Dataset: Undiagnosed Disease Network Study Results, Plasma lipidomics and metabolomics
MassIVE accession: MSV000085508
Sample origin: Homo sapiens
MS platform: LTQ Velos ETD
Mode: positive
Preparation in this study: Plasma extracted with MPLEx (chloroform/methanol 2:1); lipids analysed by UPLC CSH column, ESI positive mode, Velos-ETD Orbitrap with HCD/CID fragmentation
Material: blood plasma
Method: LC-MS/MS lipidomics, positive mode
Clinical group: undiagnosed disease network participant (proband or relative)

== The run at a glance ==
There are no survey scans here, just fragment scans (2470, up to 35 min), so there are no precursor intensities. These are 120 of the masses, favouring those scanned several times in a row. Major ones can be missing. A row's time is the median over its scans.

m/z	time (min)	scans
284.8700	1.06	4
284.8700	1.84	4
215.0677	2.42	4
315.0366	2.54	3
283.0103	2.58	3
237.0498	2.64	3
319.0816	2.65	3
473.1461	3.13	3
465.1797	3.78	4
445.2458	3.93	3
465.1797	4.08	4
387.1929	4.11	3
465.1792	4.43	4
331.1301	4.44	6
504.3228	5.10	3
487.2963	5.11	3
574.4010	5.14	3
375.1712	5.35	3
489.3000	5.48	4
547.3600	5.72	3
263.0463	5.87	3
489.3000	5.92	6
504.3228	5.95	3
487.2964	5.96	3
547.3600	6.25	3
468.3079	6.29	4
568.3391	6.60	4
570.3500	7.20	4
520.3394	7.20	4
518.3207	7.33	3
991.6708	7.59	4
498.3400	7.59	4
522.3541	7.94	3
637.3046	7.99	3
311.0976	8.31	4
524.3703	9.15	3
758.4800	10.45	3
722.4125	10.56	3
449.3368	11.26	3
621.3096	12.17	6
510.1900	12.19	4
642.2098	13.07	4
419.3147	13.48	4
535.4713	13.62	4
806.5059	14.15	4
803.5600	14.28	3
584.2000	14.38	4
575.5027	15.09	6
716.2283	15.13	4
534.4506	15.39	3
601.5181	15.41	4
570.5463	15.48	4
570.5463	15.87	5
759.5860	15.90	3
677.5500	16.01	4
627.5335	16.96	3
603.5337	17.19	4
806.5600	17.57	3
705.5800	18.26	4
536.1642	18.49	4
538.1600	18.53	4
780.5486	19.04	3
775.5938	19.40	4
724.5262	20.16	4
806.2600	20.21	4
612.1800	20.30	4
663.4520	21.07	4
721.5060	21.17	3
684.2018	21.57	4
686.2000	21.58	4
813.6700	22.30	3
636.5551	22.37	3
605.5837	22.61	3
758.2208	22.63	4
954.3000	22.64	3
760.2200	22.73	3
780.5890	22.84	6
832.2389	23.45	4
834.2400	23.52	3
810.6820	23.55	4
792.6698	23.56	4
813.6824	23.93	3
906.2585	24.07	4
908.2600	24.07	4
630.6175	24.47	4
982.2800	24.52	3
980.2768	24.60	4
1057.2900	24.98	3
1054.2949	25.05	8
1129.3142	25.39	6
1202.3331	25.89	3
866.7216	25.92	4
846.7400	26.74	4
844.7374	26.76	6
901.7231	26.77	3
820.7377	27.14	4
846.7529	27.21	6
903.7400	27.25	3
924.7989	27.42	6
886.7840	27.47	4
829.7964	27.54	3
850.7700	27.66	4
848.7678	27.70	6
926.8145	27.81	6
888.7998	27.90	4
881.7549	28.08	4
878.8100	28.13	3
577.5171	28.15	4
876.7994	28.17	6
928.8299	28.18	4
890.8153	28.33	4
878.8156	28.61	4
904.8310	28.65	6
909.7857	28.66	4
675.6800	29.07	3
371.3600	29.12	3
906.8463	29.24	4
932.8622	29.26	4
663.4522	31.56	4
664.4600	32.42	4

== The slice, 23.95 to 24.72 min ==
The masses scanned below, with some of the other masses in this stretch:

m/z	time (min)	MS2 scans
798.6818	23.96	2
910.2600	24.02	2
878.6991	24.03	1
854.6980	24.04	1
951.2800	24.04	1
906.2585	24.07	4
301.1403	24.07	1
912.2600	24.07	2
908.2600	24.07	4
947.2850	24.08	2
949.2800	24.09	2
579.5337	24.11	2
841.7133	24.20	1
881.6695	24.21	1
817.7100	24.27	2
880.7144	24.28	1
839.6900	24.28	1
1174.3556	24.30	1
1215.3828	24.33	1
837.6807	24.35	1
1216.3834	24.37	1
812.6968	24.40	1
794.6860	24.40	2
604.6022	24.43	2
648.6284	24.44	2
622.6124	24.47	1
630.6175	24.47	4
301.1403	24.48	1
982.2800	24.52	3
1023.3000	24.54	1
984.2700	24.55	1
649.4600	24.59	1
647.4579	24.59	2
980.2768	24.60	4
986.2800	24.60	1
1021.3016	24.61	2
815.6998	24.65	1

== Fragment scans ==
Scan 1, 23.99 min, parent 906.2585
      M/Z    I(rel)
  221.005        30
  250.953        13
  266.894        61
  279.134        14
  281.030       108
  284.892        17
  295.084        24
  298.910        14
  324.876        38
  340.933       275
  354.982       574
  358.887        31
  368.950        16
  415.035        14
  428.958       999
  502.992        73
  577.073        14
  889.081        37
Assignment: Likely siloxane background ion. This scan alone may not settle the call. Estimated probability 0.93.

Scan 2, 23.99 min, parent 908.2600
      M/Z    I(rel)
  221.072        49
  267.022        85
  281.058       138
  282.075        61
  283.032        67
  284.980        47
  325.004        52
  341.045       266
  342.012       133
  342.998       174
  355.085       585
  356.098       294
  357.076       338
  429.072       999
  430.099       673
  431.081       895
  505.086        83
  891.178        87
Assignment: Likely siloxane background ion. This scan alone may not settle the call. Estimated probability 0.93.

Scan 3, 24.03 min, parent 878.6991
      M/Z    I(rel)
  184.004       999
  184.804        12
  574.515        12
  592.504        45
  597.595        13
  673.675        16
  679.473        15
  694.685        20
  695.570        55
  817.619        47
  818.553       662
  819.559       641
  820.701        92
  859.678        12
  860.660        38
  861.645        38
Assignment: Best ion formula, uncertain: C52H97NO7P+. This scan alone may not settle the call.

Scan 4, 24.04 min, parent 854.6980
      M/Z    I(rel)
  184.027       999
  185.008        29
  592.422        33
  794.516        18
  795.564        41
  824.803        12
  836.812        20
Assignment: Best ion formula, uncertain: C50H97NO7P+. This scan alone may not settle the call.

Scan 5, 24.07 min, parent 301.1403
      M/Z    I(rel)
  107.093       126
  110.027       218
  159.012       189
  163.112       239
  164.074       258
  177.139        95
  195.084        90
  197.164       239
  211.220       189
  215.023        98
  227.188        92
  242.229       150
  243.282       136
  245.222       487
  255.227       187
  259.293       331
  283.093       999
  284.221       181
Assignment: Best ion formula, uncertain: C16H22NaO4+. Another ion of the same compound would help confirm this.

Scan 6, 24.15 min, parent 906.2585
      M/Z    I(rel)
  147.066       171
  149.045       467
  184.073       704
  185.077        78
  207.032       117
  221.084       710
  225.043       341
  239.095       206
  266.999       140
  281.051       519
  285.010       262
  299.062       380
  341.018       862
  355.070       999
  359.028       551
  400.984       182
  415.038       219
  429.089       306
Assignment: By mass alone: 149.045 C5H9O5+, 147.066 C6H11O4+.

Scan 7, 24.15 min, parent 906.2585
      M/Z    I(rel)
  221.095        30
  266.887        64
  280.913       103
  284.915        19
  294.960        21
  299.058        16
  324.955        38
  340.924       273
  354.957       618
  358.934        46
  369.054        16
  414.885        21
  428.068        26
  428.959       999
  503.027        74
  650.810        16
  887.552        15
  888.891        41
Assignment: Likely siloxane background ion. This scan alone may not settle the call. Estimated probability 0.93.

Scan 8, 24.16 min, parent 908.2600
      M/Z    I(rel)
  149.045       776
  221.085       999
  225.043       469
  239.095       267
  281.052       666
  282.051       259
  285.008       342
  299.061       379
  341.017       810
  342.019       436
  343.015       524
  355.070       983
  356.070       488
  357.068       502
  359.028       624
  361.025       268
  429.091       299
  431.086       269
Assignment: By mass alone: 149.045 C5H9O5+.

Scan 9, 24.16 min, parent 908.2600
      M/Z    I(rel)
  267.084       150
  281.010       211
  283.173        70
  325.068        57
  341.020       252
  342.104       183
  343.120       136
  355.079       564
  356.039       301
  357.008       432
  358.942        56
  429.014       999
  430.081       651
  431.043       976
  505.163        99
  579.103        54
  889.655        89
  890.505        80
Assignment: Likely siloxane background ion. This scan alone may not settle the call. Estimated probability 0.93.

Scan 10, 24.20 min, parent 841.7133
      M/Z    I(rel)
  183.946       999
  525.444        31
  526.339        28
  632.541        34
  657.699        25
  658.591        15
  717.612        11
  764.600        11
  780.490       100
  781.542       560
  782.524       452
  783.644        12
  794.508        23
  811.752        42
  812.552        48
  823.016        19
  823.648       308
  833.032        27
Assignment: The ion is C49H98N2O6P+. This scan alone may not settle the call. Some main peaks are unassigned, so the spectrum may be mixed.

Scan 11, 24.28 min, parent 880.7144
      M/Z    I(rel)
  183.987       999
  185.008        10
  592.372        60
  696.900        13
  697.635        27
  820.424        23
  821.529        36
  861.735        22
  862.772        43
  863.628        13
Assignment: Best ion formula, uncertain: C52H99NO7P+. This scan alone may not settle the call.

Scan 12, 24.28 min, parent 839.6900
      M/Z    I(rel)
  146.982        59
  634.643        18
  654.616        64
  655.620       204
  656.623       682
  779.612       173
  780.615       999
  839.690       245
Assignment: Best ion formula, uncertain: C47H95N2NaO6P+. What was isolated is the M+2 isotope of that ion.

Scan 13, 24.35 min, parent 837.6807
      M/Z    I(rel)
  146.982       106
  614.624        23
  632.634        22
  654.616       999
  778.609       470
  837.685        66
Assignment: Likely the lipid SM 42:1;O2 (C47H95N2O6P, [M+Na]+). Estimated probability 0.83.
Fragment ions: 146.982: C2H5NaO4P+; 778.609: C44H86NNaO6P+; 837.685: C47H95N2NaO6P+ precursor

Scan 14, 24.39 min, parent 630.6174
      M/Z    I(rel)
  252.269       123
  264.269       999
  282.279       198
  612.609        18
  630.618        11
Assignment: A weak lead: Cer 42:2;O2, C42H81NO3, [M+H-H2O]+. Estimated probability 0.67.
Fragment ions: 252.269: C17H34N+; 264.269: C18H34N+; 282.279: C18H36NO+; 630.618: C42H80NO2+ precursor

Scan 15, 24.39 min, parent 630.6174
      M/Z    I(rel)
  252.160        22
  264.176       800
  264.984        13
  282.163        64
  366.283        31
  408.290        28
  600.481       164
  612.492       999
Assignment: The ion is C42H80NO2+. This scan alone may not settle the call. Some main peaks are unassigned, so the spectrum may be mixed.

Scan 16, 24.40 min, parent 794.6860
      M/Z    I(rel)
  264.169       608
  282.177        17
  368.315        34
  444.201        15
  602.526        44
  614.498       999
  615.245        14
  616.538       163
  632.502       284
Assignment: The ion is C48H92NO7+. This scan alone may not settle the call.

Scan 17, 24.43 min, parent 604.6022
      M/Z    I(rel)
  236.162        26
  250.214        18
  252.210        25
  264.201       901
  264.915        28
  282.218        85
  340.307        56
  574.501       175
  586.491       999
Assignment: The ion is C40H78NO2+. This scan alone may not settle the call. Some main peaks are unassigned, so the spectrum may be mixed.

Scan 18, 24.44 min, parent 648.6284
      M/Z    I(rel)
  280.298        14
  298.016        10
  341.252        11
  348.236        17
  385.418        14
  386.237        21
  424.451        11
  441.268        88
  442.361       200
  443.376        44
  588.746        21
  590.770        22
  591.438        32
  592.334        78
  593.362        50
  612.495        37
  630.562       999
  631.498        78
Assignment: Best ion formula, uncertain: C42H82NO3+. Another ion of the same compound would help confirm this. Some main peaks are unassigned, so the spectrum may be mixed.

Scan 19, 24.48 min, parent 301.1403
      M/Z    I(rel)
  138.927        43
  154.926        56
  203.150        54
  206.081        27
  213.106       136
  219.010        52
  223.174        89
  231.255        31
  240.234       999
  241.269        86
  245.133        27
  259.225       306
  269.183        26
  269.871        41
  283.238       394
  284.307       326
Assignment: The ion is C16H22NaO4+. Another ion of the same compound would help confirm this.

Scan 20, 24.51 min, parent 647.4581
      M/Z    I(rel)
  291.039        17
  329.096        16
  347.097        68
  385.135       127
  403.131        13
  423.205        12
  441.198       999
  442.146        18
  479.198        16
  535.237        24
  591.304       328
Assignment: The ion is C42H64O3P+. This scan alone may not settle the call.

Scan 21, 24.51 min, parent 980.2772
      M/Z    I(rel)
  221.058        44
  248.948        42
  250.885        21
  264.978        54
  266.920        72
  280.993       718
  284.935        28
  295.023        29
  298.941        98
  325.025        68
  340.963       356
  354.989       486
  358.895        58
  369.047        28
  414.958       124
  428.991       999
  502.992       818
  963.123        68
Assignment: Likely siloxane background ion. This scan alone may not settle the call. Estimated probability 0.93.

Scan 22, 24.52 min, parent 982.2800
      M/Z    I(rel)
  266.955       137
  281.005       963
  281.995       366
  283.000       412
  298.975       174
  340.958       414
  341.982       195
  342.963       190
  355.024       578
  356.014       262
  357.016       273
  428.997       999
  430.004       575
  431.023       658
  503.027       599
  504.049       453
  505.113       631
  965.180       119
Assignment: Best ion formula, uncertain: C43H52NO25+. This scan alone may not settle the call. Estimated probability 0.73.
Fragment ions: 298.975: C6H5NO13+•; 357.016: C9H11NO14+•; 431.023: C19H11O12+; 505.113: C27H21O10+

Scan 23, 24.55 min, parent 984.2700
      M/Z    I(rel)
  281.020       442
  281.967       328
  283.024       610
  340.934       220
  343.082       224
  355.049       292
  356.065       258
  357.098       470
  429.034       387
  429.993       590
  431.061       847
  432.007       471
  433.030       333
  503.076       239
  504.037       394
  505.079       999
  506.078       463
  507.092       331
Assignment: Likely siloxane background ion. This scan alone may not settle the call. Estimated probability 0.83.

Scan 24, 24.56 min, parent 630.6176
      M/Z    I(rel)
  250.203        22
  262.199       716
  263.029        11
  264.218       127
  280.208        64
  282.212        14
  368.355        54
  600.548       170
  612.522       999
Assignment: The ion is C42H80NO2+. This scan alone may not settle the call. Some main peaks are unassigned, so the spectrum may be mixed.

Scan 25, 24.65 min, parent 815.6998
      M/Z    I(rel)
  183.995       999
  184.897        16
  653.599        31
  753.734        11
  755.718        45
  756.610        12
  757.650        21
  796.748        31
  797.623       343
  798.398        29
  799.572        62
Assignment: The ion is C47H96N2O6P+. This scan alone may not settle the call.

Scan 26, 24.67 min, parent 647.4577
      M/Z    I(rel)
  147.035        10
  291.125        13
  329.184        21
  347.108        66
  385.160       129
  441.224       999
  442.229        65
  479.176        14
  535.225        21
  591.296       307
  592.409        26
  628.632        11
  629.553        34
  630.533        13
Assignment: Best ion formula, uncertain: C42H64O3P+. This scan alone may not settle the call.

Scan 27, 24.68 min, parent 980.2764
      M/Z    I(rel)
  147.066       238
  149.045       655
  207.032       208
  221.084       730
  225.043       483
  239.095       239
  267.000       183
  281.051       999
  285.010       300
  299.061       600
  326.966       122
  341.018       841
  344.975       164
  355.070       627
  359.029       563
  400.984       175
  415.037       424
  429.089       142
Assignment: By mass alone: 149.045 C5H9O5+, 147.066 C6H11O4+.

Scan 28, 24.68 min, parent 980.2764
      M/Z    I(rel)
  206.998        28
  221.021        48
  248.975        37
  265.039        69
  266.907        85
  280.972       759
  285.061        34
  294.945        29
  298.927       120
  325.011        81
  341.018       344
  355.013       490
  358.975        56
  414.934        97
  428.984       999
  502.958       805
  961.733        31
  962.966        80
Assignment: Likely siloxane background ion. This scan alone may not settle the call. Estimated probability 0.93.

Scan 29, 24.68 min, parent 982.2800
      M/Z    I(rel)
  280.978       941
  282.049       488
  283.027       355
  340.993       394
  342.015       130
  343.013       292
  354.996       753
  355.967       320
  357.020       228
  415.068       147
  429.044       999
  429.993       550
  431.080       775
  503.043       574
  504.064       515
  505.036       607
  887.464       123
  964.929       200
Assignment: Best ion formula, uncertain: C43H52NO25+. Estimated probability 0.54.
Fragment ions: 280.978: C7H5O12+; 343.013: C9H11O14+; 415.068: C23H13NO7+•; 429.044: C20H13O11+

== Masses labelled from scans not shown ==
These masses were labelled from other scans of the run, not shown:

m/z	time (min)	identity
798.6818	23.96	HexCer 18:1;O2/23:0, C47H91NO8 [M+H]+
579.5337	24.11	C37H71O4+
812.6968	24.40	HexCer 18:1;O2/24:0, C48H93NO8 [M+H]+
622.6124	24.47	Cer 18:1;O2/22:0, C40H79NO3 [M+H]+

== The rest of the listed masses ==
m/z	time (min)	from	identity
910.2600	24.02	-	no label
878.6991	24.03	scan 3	tentatively C52H97NO7P+
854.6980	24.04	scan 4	tentatively C50H97NO7P+
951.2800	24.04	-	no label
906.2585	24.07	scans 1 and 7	probably a siloxane background ion
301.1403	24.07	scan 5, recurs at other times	tentatively C16H22NaO4+ (perhaps background, or a peak's tail)
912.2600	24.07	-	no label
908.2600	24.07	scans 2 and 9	probably a siloxane background ion
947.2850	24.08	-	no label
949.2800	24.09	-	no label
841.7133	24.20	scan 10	probably C49H98N2O6P+ (the spectrum may be mixed)
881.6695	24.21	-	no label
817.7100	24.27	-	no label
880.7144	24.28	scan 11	tentatively C52H99NO7P+
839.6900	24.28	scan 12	perhaps an isotope peak of C47H95N2NaO6P+
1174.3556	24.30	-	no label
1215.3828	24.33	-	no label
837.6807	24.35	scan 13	likely SM 42:1;O2, C47H95N2O6P [M+Na]+
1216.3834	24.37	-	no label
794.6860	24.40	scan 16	probably C48H92NO7+
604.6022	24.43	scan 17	probably C40H78NO2+ (the spectrum may be mixed)
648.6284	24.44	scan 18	tentatively C42H82NO3+ (the spectrum may be mixed)
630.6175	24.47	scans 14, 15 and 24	tentatively Cer 42:2;O2, C42H81NO3 [M+H-H2O]+
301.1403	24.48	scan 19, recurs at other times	probably C16H22NaO4+ (perhaps background, or a peak's tail)
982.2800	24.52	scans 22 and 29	tentatively C43H52NO25+
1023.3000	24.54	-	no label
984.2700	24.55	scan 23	probably a siloxane background ion
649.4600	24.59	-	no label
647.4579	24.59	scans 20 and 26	probably C42H64O3P+
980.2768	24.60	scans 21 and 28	probably a siloxane background ion
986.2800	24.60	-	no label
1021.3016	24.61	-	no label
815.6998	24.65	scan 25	probably C47H96N2O6P+